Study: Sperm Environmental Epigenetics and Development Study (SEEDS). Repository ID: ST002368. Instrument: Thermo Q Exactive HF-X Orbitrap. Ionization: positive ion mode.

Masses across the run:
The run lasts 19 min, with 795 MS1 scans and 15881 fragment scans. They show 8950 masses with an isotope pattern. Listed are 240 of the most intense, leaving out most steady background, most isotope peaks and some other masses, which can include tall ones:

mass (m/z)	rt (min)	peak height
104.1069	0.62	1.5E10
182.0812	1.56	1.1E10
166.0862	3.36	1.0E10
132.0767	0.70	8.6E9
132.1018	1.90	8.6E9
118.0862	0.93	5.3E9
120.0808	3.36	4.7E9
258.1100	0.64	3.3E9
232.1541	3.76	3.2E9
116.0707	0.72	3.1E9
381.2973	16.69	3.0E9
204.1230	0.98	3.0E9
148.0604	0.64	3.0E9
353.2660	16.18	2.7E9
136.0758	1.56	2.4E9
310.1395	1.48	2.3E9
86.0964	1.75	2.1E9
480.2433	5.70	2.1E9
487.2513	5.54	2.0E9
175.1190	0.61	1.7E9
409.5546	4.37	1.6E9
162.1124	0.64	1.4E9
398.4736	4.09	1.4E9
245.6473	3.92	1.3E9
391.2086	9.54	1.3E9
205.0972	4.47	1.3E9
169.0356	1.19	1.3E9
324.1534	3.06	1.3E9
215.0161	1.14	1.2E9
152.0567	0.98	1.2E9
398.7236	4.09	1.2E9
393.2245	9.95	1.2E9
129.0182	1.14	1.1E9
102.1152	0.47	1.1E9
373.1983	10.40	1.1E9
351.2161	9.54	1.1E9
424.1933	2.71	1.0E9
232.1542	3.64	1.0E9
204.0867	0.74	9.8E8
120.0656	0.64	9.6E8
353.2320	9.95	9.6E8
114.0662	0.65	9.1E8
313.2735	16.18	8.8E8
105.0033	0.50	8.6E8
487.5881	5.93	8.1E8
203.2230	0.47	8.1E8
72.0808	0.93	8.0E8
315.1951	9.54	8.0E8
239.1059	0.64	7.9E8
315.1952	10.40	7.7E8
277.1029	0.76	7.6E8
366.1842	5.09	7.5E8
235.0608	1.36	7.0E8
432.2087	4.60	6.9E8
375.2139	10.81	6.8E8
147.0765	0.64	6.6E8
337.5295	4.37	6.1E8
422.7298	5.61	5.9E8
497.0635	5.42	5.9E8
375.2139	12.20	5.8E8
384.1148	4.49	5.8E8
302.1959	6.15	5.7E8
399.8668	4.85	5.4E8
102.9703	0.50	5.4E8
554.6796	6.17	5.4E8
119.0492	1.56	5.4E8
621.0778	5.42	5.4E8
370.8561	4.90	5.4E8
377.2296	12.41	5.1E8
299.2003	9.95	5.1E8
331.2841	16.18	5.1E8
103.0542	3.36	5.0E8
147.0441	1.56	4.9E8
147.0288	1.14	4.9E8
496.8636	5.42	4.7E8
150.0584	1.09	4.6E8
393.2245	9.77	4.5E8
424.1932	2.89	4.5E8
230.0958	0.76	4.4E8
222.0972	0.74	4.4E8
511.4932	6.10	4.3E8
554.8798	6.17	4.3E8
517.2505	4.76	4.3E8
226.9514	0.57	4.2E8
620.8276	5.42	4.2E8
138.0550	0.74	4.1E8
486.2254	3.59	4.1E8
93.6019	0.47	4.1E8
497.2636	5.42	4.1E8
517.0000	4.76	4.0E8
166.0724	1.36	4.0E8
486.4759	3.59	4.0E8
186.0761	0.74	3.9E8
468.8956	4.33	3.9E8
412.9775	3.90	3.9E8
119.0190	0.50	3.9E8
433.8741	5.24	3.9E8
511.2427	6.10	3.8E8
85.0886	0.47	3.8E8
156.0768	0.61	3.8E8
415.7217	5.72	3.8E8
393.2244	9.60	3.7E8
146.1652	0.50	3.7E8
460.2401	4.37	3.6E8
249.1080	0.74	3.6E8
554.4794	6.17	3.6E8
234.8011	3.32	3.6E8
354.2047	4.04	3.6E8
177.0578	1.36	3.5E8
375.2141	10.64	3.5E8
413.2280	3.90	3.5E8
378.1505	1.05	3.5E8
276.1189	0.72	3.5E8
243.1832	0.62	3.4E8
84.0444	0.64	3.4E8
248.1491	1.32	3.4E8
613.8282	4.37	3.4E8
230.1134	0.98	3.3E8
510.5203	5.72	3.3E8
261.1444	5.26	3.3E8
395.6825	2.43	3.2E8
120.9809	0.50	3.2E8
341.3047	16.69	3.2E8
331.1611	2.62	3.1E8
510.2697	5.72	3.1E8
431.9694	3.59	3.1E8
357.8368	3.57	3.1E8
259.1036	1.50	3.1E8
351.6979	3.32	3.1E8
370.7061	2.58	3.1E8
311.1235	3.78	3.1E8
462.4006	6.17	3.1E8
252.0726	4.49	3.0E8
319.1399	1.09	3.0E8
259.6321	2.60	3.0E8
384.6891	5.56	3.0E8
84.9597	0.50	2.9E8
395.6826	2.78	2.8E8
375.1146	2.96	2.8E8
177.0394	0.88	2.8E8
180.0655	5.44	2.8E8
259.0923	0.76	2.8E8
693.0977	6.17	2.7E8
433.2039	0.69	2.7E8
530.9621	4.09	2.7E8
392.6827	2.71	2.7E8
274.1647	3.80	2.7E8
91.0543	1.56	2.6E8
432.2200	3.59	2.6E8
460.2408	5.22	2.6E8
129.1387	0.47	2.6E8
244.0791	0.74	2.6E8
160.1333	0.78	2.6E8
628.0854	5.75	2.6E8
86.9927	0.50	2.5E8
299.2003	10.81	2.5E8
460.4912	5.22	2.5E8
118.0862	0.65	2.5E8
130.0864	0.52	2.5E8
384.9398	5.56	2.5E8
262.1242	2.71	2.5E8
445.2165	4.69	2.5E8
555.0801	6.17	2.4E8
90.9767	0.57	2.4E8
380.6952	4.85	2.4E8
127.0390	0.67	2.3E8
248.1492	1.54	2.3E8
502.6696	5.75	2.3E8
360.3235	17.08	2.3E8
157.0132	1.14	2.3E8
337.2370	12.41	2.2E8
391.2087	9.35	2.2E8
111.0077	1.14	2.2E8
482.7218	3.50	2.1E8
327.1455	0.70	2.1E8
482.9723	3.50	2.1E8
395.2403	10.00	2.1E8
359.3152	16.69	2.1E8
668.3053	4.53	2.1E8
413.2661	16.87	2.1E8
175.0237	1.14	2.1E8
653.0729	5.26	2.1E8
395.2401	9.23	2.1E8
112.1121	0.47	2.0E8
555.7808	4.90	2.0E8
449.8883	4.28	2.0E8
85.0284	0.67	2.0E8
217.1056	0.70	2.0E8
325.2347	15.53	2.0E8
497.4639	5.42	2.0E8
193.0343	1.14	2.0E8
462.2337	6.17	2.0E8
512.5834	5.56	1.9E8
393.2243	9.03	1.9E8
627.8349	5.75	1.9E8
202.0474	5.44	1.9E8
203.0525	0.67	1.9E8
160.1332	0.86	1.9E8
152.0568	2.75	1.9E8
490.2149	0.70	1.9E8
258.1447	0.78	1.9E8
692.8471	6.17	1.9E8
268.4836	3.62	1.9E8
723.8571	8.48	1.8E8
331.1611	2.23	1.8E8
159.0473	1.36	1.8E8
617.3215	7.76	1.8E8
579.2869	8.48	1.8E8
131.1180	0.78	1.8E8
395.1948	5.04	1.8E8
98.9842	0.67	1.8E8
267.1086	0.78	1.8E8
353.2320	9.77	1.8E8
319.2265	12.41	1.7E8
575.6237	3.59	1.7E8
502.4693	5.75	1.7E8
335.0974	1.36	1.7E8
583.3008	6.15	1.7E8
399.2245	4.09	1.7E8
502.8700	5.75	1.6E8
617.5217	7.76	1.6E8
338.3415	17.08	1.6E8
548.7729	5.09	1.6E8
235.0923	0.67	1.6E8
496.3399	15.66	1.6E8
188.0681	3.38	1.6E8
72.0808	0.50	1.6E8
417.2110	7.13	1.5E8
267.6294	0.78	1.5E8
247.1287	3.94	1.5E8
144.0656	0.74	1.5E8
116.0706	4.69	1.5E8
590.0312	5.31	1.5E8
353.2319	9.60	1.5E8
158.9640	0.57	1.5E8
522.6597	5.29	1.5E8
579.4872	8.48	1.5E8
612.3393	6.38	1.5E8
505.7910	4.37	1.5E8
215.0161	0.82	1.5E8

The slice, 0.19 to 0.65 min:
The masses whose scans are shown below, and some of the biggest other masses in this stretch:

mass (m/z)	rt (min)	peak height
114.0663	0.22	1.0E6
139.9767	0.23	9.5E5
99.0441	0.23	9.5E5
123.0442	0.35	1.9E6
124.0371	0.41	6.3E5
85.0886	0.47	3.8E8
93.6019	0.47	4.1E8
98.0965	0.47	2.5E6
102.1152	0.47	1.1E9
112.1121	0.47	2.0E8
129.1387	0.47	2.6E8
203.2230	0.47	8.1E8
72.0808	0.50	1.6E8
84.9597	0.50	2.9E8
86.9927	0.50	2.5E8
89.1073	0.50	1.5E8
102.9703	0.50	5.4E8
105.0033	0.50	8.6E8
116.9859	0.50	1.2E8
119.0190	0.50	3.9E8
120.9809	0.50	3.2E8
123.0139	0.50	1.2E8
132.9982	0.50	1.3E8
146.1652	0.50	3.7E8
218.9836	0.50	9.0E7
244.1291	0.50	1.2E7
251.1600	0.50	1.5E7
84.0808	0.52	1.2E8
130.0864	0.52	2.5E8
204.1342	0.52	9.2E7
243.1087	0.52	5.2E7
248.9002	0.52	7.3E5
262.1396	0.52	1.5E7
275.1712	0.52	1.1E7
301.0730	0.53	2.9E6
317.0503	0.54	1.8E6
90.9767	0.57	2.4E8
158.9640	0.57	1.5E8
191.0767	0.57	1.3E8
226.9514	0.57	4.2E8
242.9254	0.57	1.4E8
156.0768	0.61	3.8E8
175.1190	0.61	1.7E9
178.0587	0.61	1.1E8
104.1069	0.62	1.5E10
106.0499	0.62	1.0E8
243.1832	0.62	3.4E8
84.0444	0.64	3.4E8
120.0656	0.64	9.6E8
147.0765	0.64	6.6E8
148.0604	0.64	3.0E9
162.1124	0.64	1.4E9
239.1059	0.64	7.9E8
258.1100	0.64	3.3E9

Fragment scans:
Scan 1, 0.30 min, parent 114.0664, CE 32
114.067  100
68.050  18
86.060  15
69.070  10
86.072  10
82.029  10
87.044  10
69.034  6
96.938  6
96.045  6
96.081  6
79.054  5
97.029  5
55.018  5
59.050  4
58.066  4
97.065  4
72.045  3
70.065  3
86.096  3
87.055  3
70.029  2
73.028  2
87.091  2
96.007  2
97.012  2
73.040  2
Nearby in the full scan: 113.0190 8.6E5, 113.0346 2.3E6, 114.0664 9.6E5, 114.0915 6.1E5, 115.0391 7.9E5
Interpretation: Composition C4H8N3O+; not identified further. The spectrum may be mixed.

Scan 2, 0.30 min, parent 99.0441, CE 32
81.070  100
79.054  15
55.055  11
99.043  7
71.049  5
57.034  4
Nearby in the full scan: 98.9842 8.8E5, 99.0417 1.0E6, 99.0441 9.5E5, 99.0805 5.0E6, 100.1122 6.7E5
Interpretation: C5H7O2+; most likely C5H6O2 as [M+H]+. No structure assigned. Some main peaks are unassigned, so the spectrum may be mixed. The spectrum may be mixed.

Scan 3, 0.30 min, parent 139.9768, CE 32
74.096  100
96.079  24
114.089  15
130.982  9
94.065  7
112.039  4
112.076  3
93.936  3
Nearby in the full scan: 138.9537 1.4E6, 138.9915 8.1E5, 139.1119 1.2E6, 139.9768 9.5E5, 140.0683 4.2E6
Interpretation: No formula scored well. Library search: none. The spectrum may be mixed.

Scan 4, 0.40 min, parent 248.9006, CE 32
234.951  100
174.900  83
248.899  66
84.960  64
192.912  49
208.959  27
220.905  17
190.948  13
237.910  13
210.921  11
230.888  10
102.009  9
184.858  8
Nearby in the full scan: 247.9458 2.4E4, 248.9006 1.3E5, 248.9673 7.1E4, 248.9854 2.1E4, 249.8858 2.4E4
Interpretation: Reads as inorganic or metal-containing ion.

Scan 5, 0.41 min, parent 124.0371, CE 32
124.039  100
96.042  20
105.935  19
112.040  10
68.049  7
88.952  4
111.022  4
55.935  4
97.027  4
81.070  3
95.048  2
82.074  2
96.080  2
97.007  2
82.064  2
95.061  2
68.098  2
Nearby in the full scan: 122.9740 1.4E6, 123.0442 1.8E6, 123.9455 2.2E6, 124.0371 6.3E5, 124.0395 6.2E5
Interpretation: Losses from the precursor: CO to 96.042. Low-mass fragments fit 68.049 C4H6N+. No formula scored well. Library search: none. The spectrum may be mixed.

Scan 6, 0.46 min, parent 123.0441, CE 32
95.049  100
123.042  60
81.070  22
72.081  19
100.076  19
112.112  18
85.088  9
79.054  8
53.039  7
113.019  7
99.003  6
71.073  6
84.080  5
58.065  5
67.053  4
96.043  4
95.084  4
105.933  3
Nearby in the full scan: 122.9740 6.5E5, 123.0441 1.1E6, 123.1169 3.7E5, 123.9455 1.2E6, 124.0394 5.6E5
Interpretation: Losses from the precursor: CO to 95.049. Low-mass fragments fit 95.049 C6H7O+, 79.054 C6H7+, 72.081 C4H10N+, 58.065 C3H8N+, 53.039 C4H5+. No formula scored well. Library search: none. The spectrum may be mixed.

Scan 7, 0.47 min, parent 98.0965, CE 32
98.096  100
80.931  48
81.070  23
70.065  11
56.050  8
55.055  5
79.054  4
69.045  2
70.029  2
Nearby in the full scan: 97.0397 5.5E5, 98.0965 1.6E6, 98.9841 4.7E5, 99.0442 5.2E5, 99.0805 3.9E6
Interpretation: Composition C6H12N+; not identified further.

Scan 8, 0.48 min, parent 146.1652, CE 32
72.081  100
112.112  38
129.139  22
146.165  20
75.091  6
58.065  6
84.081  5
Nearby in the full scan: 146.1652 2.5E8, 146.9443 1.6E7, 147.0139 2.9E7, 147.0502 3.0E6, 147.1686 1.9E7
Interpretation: spermidine, C7H19N3, [M+H]+, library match (level 2). SMILES NCCCCNCCCN.
Fragment ions:
  146.165 C7H20N3+ precursor
  129.139 C7H17N2+
  75.091 C3H11N2+
  72.081 C4H10N+
  58.065 C3H8N+

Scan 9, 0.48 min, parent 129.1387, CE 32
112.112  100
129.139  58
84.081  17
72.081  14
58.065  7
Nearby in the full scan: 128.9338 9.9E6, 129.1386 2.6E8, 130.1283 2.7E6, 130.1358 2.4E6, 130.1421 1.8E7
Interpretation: Composition C7H17N2+; not identified further. Likely class: Organonitrogen compounds. May be an in-source fragment.
Fragment ions:
  129.139 C7H17N2+ precursor
  112.112 C7H14N+
  84.081 C5H10N+
  72.081 C4H10N+
  58.065 C3H8N+

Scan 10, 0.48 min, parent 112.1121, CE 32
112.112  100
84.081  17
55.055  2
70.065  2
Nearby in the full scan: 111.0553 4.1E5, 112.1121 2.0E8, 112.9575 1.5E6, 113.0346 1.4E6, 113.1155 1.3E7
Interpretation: Elutes with scan 9, whose fragments include this mass, so it may be a piece formed before the scan. Without that clue: Composition C7H14N+; not identified further. May be an in-source fragment.
Fragment ions:
  112.112 C7H14N+ precursor
  84.081 C5H10N+
  70.065 C4H8N+
  55.055 C4H7+

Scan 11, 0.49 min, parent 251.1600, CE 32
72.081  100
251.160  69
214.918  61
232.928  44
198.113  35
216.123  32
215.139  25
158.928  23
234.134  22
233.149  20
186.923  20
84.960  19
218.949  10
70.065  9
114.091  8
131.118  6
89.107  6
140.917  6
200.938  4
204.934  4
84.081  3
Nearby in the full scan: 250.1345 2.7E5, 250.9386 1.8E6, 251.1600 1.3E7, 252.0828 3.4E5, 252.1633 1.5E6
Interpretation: C10H23N2O5+; most likely C10H22N2O5 as [M+H]+. No structure assigned. Likely class: Organooxygen compounds.
Fragment ions:
  251.160 C10H23N2O5+ precursor
  234.134 C10H20NO5+
  233.149 C10H21N2O4+
  216.123 C10H18NO4+
  215.139 C10H19N2O3+
  198.113 C10H16NO3+
  131.118 C6H15N2O+
  114.091 C6H12NO+
  89.107 C4H13N2+
  72.081 C4H10N+
  70.065 C4H8N+

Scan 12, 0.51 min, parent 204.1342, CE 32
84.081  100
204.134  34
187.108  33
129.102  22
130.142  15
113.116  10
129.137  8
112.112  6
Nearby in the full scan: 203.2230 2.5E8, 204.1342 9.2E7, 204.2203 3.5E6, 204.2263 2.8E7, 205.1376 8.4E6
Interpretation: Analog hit: Lysyl-serine | NCCCCC(N)C(=O)NC(CO)C(=O)O | [M+H]+ | delta -30.0106 | -CH2O. Likely C8H17N3O3, observed as [M+H]+. The link is tentative.
Fragment ions:
  204.134 C8H18N3O3+ precursor
  187.108 C8H15N2O3+
  129.102 C6H13N2O+
  84.081 C5H10N+

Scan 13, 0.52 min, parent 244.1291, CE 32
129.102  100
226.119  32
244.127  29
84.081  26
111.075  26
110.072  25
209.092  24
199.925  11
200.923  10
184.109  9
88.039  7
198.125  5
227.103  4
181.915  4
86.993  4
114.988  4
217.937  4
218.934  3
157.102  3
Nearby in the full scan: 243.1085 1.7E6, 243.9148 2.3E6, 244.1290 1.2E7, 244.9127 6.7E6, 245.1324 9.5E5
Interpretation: Tentatively Alpha-Aspartyl-lysine, NCCCCC(NC(=O)C(N)CC(=O)O)C(=O)O or a related isomer (C10H19N3O5, [M+H-H2O]+). Likely class: Carboxylic acids and derivatives.
Fragment ions:
  244.127 C10H18N3O4+ precursor
  227.103 C10H15N2O4+
  226.119 C10H16N3O3+
  209.092 C10H13N2O3+
  198.125 C9H16N3O2+
  184.109 C8H14N3O2+
  129.102 C6H13N2O+
  110.072 C5H8N3+
  88.039 C3H6NO2+
  84.081 C5H10N+

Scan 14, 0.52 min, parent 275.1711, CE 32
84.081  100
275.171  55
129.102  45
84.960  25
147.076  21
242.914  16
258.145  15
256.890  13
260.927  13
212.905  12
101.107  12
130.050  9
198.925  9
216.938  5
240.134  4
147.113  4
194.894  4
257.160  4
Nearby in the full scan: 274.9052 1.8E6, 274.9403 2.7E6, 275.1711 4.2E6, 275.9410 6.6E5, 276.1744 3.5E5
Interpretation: C11H23N4O4+; most likely C11H22N4O4 as [M+H]+. No structure assigned. Likely class: Carboxylic acids and derivatives.
Fragment ions:
  275.171 C11H23N4O4+ precursor
  258.145 C11H20N3O4+
  240.134 C11H18N3O3+
  147.076 C5H11N2O3+
  130.050 C5H8NO3+
  129.102 C6H13N2O+
  101.107 C5H13N2+
  84.081 C5H10N+
Possible structures for C11H22N4O4 [M+H]+ (probability):
  Lys-Gln, NCCCCC(N)C(=O)NC(CCC(N)=O)C(=O)O: 0.45
  not listed: 0.55

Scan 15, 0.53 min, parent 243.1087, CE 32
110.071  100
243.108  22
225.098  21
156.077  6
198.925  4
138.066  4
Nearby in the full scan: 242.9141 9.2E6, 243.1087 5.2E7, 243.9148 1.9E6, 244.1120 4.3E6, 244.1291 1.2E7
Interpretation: Composition C9H15N4O4+; not identified further. Likely class: Carboxylic acids and derivatives.
Fragment ions:
  243.108 C9H15N4O4+ precursor
  225.098 C9H13N4O3+
  156.077 C6H10N3O2+
  138.066 C6H8N3O+
  110.071 C5H8N3+

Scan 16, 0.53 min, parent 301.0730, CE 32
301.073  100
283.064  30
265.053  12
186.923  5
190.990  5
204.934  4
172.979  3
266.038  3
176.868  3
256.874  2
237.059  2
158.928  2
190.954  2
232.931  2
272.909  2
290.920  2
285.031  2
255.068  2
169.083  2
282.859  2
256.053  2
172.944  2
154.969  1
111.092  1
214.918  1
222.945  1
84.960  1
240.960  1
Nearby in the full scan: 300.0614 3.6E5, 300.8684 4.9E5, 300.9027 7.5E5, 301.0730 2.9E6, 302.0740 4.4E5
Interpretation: Losses from the precursor: H2O to 283.064, 2 H2O to 265.053. Ranked ion formulas (unconfirmed): C16H14ClN2O2+, score 0.32; C14H10FN4O3+, score 0.11. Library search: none.

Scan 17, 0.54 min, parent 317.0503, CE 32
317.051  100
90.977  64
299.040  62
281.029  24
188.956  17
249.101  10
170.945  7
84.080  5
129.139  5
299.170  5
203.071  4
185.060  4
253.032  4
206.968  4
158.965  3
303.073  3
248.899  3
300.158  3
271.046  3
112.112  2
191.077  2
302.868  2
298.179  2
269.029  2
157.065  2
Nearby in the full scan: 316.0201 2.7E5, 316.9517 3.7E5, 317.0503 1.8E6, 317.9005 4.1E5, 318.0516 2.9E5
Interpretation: Losses from the precursor: H2O to 299.040, 2 H2O to 281.029. Low-mass fragments fit 84.080 C5H10N+. No formula scored well. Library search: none.

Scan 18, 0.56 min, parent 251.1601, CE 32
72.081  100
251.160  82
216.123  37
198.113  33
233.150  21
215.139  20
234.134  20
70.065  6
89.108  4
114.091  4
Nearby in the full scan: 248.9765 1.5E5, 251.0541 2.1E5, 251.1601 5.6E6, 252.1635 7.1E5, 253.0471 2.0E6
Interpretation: C10H23N2O5+; most likely C10H22N2O5 as [M+H]+. No structure assigned.
Fragment ions:
  251.160 C10H23N2O5+ precursor
  234.134 C10H20NO5+
  233.150 C10H21N2O4+
  216.123 C10H18NO4+
  215.139 C10H19N2O3+
  198.113 C10H16NO3+
  114.091 C6H12NO+
  89.108 C4H13N2+
  72.081 C4H10N+
  70.065 C4H8N+
Possible structures for C10H22N2O5 [M+H]+ (probability):
  NCCCCNCC(=O)C(O)C(O)C(O)CO (in silico): 0.05
  NCCCCNC1C(O)OC(CO)C(O)C1O (in silico): 0.04
  NCCCCNCC1(O)OC(CO)C(O)C1O (in silico): 0.04
  NCCCCNC(C=O)C(O)C(O)C(O)CO (in silico): 0.03
  not listed: 0.84

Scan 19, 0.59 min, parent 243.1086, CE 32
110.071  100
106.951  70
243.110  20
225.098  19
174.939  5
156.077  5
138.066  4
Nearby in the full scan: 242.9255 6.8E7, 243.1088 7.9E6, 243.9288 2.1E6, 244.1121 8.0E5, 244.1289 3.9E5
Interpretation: Composition C9H15N4O4+; not identified further. Likely class: Carboxylic acids and derivatives.
Fragment ions:
  243.110 C9H15N4O4+ precursor
  225.098 C9H13N4O3+
  156.077 C6H10N3O2+
  138.066 C6H8N3O+
  110.071 C5H8N3+

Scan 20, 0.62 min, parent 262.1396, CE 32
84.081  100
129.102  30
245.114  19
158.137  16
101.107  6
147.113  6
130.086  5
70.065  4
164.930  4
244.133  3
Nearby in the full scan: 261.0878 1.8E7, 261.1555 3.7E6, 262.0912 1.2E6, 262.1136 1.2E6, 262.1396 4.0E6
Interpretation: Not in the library, but it fragments like Lysyl-serine (NCCCCC(N)C(=O)NC(CO)C(=O)O) offset by +27.9949 = +CO. Formula C10H19N3O5, [M+H]+. The scaffold is a hypothesis.
Fragment ions:
  245.114 C10H17N2O5+
  147.113 C6H15N2O2+
  130.086 C6H12NO2+
  129.102 C6H13N2O+
  101.107 C5H13N2+
  84.081 C5H10N+

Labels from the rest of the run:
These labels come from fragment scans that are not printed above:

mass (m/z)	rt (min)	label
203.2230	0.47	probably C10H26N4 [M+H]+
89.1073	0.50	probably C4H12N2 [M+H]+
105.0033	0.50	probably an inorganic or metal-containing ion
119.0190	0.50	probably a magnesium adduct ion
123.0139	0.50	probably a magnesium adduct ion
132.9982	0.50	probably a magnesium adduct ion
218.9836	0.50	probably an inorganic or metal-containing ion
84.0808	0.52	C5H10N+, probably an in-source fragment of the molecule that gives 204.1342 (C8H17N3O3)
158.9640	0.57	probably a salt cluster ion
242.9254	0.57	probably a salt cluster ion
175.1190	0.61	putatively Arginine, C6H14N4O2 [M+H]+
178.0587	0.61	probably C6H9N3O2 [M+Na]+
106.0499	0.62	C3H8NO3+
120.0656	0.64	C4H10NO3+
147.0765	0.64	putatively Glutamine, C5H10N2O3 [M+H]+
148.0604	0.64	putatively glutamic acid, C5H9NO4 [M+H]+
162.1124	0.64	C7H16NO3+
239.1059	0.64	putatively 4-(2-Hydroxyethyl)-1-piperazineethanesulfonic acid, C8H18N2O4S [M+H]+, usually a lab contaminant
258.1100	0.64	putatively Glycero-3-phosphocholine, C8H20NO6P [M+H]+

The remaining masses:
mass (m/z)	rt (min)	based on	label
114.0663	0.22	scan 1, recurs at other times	probably C4H8N3O+ (the spectrum may be mixed) (perhaps background, or a peak's tail)
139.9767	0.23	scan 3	unknown
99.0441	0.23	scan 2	probably C5H6O2 [M+H]+ (the spectrum may be mixed)
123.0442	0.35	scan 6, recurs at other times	unknown (perhaps background, or a peak's tail)
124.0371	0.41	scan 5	unknown
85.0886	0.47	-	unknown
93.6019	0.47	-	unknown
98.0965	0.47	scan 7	probably C6H12N+
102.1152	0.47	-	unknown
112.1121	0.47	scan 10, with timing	C7H14N+, probably an in-source fragment of the molecule that gives 129.1387 (C7H17N2+)
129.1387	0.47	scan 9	C7H17N2+
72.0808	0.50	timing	probably an in-source fragment of the molecule that gives 146.1652 (putatively spermidine)
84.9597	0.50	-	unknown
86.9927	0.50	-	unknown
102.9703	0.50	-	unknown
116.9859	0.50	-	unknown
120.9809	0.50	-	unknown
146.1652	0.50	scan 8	putatively spermidine, C7H19N3 [M+H]+
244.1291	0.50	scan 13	tentatively Alpha-Aspartyl-lysine or an isomer, C10H19N3O5 [M+H-H2O]+
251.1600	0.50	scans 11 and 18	probably C10H22N2O5 [M+H]+
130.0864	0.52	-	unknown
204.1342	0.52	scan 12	probably C8H17N3O3 [M+H]+
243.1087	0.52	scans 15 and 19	C9H15N4O4+
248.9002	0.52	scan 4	probably an inorganic or metal-containing ion
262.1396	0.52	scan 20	probably C10H19N3O5 [M+H]+
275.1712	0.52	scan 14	probably C11H22N4O4 [M+H]+
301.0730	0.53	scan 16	unknown
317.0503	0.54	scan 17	unknown
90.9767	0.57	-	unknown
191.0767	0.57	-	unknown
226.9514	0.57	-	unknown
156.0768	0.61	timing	probably [M+H]+ of the molecule that gives 178.0587 (C6H9N3O2)
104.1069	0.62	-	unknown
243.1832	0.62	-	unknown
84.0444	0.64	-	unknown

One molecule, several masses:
- At 0.50 min, 2 masses probably come from one molecule, putatively spermidine (C7H19N3): 146.1652 [M+H]+ and 72.0808 fragment.
- At 0.52 min, 2 masses probably come from one molecule, C8H17N3O3: 204.1342 [M+H]+ and 84.0808 fragment.
- At 0.61 min, 2 masses probably come from one molecule, C6H9N3O2: 178.0587 [M+Na]+ and 156.0768 [M+H]+.